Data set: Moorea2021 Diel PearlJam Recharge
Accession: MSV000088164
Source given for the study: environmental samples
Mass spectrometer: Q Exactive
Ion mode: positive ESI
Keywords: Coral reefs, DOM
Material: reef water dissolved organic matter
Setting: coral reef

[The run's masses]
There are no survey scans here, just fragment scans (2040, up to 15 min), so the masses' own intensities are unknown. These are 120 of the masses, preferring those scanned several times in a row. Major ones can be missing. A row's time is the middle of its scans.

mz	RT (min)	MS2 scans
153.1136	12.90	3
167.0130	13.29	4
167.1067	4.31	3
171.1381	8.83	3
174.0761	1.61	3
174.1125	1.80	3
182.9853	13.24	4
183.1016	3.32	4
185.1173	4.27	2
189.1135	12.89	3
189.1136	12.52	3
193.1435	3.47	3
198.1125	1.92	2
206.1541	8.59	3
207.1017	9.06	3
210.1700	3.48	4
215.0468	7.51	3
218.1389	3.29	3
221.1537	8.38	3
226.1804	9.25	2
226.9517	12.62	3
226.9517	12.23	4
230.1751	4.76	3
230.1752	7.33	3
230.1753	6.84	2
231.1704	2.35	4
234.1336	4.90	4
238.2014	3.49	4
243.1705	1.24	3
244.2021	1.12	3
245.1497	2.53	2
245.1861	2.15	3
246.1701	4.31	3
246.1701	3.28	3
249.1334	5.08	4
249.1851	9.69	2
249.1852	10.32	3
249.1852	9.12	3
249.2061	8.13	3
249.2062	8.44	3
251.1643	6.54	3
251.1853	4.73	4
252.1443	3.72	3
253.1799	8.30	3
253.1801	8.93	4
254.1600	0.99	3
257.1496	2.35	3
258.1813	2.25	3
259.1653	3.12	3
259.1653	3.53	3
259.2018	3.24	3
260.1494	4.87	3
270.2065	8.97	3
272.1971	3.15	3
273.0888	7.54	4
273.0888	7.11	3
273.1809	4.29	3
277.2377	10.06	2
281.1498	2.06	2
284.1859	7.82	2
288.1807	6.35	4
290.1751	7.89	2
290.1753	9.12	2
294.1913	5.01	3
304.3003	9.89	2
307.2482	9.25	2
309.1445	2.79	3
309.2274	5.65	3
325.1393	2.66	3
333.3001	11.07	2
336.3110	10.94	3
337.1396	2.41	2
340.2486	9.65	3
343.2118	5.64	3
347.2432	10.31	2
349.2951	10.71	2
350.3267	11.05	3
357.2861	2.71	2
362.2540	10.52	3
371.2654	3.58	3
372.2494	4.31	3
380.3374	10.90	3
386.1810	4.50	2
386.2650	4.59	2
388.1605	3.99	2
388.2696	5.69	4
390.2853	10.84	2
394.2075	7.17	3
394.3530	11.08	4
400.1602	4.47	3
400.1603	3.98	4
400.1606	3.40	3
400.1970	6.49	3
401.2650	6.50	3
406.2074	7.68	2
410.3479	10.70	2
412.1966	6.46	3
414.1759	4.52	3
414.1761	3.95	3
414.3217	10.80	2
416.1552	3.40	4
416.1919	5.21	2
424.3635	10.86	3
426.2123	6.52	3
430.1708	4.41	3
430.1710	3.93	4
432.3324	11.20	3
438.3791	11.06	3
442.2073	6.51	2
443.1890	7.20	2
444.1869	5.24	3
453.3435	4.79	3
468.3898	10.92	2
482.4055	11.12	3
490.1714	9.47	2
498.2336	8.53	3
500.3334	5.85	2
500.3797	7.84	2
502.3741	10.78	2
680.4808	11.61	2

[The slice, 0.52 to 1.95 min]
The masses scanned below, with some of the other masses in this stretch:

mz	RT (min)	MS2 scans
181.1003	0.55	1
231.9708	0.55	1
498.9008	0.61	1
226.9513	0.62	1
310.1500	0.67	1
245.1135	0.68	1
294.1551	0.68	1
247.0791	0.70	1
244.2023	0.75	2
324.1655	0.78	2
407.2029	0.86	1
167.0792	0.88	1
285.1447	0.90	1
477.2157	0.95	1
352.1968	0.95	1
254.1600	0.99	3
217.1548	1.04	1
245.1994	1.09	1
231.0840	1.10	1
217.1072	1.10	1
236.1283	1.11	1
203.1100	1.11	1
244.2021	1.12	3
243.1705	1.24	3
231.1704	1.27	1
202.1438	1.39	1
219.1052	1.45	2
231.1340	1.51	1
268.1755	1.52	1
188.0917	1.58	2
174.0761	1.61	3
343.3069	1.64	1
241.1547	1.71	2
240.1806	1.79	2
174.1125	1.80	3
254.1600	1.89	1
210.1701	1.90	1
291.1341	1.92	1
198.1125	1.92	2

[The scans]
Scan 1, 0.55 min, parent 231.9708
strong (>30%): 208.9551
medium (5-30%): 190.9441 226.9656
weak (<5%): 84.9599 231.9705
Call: Likely inorganic or metal-containing ion.

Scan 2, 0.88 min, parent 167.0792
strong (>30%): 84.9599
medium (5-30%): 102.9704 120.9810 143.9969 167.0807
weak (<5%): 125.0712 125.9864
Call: Likely inorganic or metal-containing ion.

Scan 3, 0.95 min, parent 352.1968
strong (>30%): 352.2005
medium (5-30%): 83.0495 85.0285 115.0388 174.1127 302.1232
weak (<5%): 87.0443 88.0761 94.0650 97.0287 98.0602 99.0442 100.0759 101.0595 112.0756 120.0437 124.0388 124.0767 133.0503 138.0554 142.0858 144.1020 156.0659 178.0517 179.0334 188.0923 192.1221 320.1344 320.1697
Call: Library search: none. Candidate ion formulas, none certain: C15H30NO8+, score 0.57. If C15H30NO8+: assigned product ions: 320.1697 C14H26NO7+, 188.0923 C8H14NO4+, 179.0334 C9H7O4+, 174.1127 C8H16NO3+, 156.0659 C7H10NO3+, 133.0503 C5H9O4+, 115.0388 C5H7O3+, 101.0595 C5H9O2+, 99.0442 C5H7O2+, 97.0287 C5H5O2+, 87.0443 C4H7O2+, 85.0285 C4H5O2+, 83.0495 C5H7O+. Neutral losses: CH4O to 320.1697.

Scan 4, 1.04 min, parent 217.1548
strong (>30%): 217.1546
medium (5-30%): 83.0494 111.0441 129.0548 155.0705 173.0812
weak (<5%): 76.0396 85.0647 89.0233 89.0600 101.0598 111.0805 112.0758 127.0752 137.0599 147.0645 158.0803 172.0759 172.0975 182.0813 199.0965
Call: Tentative composition C10H21N2O3+. This spectrum alone may not be enough to confirm it.

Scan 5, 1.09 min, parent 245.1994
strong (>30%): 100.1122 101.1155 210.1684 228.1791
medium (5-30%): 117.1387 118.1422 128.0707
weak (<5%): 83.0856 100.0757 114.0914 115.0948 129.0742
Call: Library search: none. No formula scored well. By mass alone: 117.1387 C6H17N2+, 100.1122 C6H14N+.

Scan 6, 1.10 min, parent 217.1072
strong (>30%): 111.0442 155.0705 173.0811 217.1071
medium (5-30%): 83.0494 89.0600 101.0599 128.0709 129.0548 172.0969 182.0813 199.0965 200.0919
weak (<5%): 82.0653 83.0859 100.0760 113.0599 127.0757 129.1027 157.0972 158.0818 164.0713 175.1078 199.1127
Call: [M+H]+ of C10H16O5; a weak lead is Lactone G (AA-DEG), O=C1CCCCC(=O)OCCOCCO1 or something close to it.
Ranked candidates for C10H16O5 [M+H]+:
- Lactone G (AA-DEG), O=C1CCCCC(=O)OCCOCCO1 0.42
- something else 0.58
Peak assignments:
- m/z 217.1071 C10H17O5+ (precursor)
- m/z 199.0965 C10H15O4+
- m/z 173.0811 C8H13O4+
- m/z 155.0705 C8H11O3+
- m/z 129.0548 C6H9O3+
- m/z 127.0757 C7H11O2+
- m/z 111.0442 C6H7O2+
- m/z 101.0599 C5H9O2+
- m/z 89.0600 C4H9O2+
- m/z 83.0494 C5H7O+

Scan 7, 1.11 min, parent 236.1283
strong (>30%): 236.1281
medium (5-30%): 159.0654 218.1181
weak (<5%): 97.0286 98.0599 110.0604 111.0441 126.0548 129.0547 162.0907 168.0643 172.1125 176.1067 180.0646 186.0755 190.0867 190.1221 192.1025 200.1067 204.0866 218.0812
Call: Ion formula C13H18NO3+; adduct and structure open.
Peak assignments:
- m/z 236.1281 C13H18NO3+ (precursor)
- m/z 218.1181 C13H16NO2+
- m/z 200.1067 C13H14NO+
- m/z 192.1025 C11H14NO2+
- m/z 190.1221 C12H16NO+
- m/z 190.0867 C11H12NO2+
- m/z 176.1067 C11H14NO+
- m/z 172.1125 C12H14N+
- m/z 162.0907 C10H12NO+
- m/z 129.0547 C6H9O3+
- m/z 126.0548 C6H8NO2+
- m/z 111.0441 C6H7O2+
- m/z 110.0604 C6H8NO+
- m/z 98.0599 C5H8NO+
- m/z 97.0286 C5H5O2+

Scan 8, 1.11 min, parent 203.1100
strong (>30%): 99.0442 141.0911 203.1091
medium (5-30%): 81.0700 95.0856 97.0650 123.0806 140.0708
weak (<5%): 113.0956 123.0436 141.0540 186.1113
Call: Tentative composition C10H19O2S+.
Peak assignments:
- m/z 203.1091 C10H19O2S+ (precursor)
- m/z 141.0911 C8H13O2+
- m/z 123.0806 C8H11O+
- m/z 99.0442 C5H7O2+
- m/z 97.0650 C6H9O+
- m/z 95.0856 C7H11+
- m/z 81.0700 C6H9+

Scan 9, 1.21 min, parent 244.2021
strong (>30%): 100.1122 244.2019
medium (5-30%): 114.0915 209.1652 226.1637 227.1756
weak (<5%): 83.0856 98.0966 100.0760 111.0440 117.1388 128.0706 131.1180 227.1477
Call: [M+H]+ of C12H25N3O2; best candidate, uncertain: N'-(6-aminohexyl)hexanediamide, NCCCCCCNC(=O)CCCCC(N)=O.
Ranked candidates for C12H25N3O2 [M+H]+:
- N'-(6-aminohexyl)hexanediamide, NCCCCCCNC(=O)CCCCC(N)=O 0.51
- something else 0.49
Peak assignments:
- m/z 244.2019 C12H26N3O2+ (precursor)
- m/z 227.1756 C12H23N2O2+
- m/z 209.1652 C12H21N2O+
- m/z 128.0706 C6H10NO2+
- m/z 117.1388 C6H17N2+
- m/z 114.0915 C6H12NO+
- m/z 100.1122 C6H14N+
- m/z 98.0966 C6H12N+

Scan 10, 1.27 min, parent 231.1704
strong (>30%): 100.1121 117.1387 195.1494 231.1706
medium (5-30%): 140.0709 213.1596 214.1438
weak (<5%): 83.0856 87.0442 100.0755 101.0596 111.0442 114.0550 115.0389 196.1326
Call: Likely 5-(6-aminohexylamino)-5-oxopentanoic acid, NCCCCCCNC(=O)CCCC(=O)O (C11H22N2O3, [M+H]+). Class: Fatty Acyls.
Ranked candidates for C11H22N2O3 [M+H]+:
- 5-(6-aminohexylamino)-5-oxopentanoic acid, NCCCCCCNC(=O)CCCC(=O)O 0.71
- something else 0.29
Peak assignments:
- m/z 231.1706 C11H23N2O3+ (precursor)
- m/z 214.1438 C11H20NO3+
- m/z 213.1596 C11H21N2O2+
- m/z 196.1326 C11H18NO2+
- m/z 195.1494 C11H19N2O+
- m/z 117.1387 C6H17N2+ from *NCCCCCCN
- m/z 115.0389 C5H7O3+ from *C(=O)CCCC(=O)O
- m/z 111.0442 C6H7O2+
- m/z 100.1121 C6H14N+ from *CCCCCCN
- m/z 100.0755 C5H10NO+

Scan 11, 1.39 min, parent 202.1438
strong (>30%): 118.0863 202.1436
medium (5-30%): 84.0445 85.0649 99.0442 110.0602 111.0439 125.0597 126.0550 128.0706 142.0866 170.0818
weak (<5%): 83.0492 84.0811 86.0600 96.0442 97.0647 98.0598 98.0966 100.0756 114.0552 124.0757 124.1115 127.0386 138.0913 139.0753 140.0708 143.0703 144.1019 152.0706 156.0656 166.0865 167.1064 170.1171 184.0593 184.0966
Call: Likely formula C10H19NO3 ([M+H]+, ion C10H20NO3+).
Peak assignments:
- m/z 202.1436 C10H20NO3+ (precursor)
- m/z 170.1171 C9H16NO2+
- m/z 167.1064 C10H15O2+
- m/z 144.1019 C7H14NO2+
- m/z 143.0703 C7H11O3+
- m/z 142.0866 C7H12NO2+
- m/z 140.0708 C7H10NO2+
- m/z 139.0753 C8H11O2+
- m/z 138.0913 C8H12NO+
- m/z 128.0706 C6H10NO2+
- m/z 125.0597 C7H9O2+
- m/z 124.1115 C8H14N+
- m/z 124.0757 C7H10NO+
- m/z 118.0863 C5H12NO2+
- m/z 114.0552 C5H8NO2+
- m/z 111.0439 C6H7O2+
- m/z 110.0602 C6H8NO+
- m/z 100.0756 C5H10NO+
- m/z 99.0442 C5H7O2+
- m/z 98.0966 C6H12N+
- m/z 98.0598 C5H8NO+
- m/z 97.0647 C6H9O+
- m/z 86.0600 C4H8NO+
- m/z 85.0649 C5H9O+
- m/z 84.0811 C5H10N+
- m/z 84.0445 C4H6NO+
- m/z 83.0492 C5H7O+

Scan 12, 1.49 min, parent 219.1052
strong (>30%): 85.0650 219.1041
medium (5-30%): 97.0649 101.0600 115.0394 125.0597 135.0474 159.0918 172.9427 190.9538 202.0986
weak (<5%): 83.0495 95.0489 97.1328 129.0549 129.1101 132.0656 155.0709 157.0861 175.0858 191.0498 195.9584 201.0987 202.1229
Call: Tentative composition C10H19O3S+.
Peak assignments:
- m/z 219.1041 C10H19O3S+ (precursor)
- m/z 157.0861 C8H13O3+
- m/z 155.0709 C8H11O3+
- m/z 135.0474 C5H11O2S+
- m/z 129.0549 C6H9O3+
- m/z 125.0597 C7H9O2+
- m/z 115.0394 C5H7O3+
- m/z 101.0600 C5H9O2+
- m/z 97.0649 C6H9O+
- m/z 85.0650 C5H9O+
- m/z 83.0495 C5H7O+

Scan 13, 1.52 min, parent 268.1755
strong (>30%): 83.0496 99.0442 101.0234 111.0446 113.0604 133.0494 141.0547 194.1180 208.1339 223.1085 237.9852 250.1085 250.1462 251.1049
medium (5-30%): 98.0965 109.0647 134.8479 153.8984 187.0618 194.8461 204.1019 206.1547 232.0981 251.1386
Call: Tentative composition C11H26NO6+. This spectrum alone may not be enough to confirm it.

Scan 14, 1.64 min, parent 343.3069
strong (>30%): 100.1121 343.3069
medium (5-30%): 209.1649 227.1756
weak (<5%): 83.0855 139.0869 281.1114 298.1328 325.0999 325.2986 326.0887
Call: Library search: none. Candidate ion formulas, none certain: C18H39N4O2+, score 0.55. Top candidate: [M+H]+ of C18H38N4O2. If C18H39N4O2+: peaks explained: 227.1756 C12H23N2O2+, 100.1121 C6H14N+.

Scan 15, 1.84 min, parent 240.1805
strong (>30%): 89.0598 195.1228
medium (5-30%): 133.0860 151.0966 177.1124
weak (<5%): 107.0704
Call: Likely 3,6,9,12-Tetraoxatetradecan-1-ol, CCOCCOCCOCCOCCO (C10H22O5, [M+NH4]+). Class: Organooxygen compounds.
Ranked candidates for C10H22O5 [M+NH4]+:
- 3,6,9,12-Tetraoxatetradecan-1-ol, CCOCCOCCOCCOCCO 0.73
- something else 0.27
Peak assignments:
- m/z 195.1228 C8H19O5+
- m/z 177.1124 C8H17O4+
- m/z 151.0966 C6H15O4+ from *OCCOCCOCCO
- m/z 107.0704 C4H11O3+ from *OCCOCCO
- m/z 89.0598 C4H9O2+

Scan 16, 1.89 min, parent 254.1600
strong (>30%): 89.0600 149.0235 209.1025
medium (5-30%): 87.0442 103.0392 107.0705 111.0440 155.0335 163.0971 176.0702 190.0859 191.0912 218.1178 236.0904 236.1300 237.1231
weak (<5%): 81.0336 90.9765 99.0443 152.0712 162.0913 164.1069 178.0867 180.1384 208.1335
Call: Tentative composition C10H24NO6+.
Peak assignments:
- m/z 209.1025 C8H17O6+
- m/z 191.0912 C8H15O5+
- m/z 163.0971 C7H15O4+
- m/z 111.0440 C6H7O2+
- m/z 107.0705 C4H11O3+
- m/z 103.0392 C4H7O3+
- m/z 89.0600 C4H9O2+
- m/z 87.0442 C4H7O2+
- m/z 81.0336 C5H5O+

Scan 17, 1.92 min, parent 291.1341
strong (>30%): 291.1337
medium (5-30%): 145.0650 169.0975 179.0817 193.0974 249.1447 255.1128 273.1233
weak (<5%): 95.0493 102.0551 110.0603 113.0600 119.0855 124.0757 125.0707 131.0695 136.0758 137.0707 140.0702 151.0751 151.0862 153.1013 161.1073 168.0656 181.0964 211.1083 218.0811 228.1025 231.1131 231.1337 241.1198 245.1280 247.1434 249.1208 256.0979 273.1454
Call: Likely formula C15H18N2O4 ([M+H]+, ion C15H19N2O4+).
Peak assignments:
- m/z 291.1337 C15H19N2O4+ (precursor)
- m/z 273.1233 C15H17N2O3+
- m/z 256.0979 C15H14NO3+
- m/z 255.1128 C15H15N2O2+
- m/z 245.1280 C14H17N2O2+
- m/z 231.1131 C13H15N2O2+
- m/z 228.1025 C14H14NO2+
- m/z 211.1083 C10H15N2O3+
- m/z 193.0974 C10H13N2O2+
- m/z 181.0964 C9H13N2O2+
- m/z 179.0817 C9H11N2O2+
- m/z 169.0975 C8H13N2O2+
- m/z 161.1073 C10H13N2+
- m/z 151.0862 C8H11N2O+
- m/z 145.0650 C10H9O+
- m/z 140.0702 C7H10NO2+
- m/z 137.0707 C7H9N2O+
- m/z 136.0758 C8H10NO+
- m/z 131.0695 C6H11O3+
- m/z 125.0707 C6H9N2O+
- m/z 119.0855 C9H11+
- m/z 113.0600 C6H9O2+
- m/z 110.0603 C6H8NO+

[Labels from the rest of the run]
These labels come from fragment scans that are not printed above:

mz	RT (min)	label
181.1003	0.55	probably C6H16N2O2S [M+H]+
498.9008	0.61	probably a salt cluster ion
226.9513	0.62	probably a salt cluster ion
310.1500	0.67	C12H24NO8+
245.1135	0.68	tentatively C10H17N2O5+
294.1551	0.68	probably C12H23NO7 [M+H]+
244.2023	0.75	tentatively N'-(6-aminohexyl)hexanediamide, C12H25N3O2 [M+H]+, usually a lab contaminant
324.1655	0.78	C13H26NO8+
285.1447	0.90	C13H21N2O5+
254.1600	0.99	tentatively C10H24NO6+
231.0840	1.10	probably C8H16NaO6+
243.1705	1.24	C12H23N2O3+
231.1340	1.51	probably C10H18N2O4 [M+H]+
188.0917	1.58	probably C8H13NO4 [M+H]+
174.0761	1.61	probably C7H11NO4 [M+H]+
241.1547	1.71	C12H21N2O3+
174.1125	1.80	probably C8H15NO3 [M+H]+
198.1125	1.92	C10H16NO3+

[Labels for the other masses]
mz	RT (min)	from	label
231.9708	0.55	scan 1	probably an inorganic or metal-containing ion
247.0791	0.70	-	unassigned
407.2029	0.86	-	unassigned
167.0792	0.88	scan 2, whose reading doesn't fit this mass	unassigned
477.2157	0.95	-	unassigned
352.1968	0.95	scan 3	unassigned
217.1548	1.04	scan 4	tentatively C10H21N2O3+
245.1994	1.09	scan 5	unassigned
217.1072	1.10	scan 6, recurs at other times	tentatively Lactone G (AA-DEG) or an isomer, C10H16O5 [M+H]+, usually a lab contaminant (perhaps background, or a peak's tail)
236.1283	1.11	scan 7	C13H18NO3+
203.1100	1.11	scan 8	tentatively C10H19O2S+
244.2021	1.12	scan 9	tentatively N'-(6-aminohexyl)hexanediamide, C12H25N3O2 [M+H]+, usually a lab contaminant
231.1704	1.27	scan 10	likely 5-(6-aminohexylamino)-5-oxopentanoic acid, C11H22N2O3 [M+H]+
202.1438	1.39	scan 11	probably C10H19NO3 [M+H]+
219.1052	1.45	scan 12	tentatively C10H19O3S+
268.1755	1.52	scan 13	tentatively C11H26NO6+
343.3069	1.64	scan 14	unassigned
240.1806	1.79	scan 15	likely 3,6,9,12-Tetraoxatetradecan-1-ol, C10H22O5 [M+NH4]+, usually a lab contaminant
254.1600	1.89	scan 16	tentatively C10H24NO6+
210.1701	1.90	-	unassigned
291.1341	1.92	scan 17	probably C15H18N2O4 [M+H]+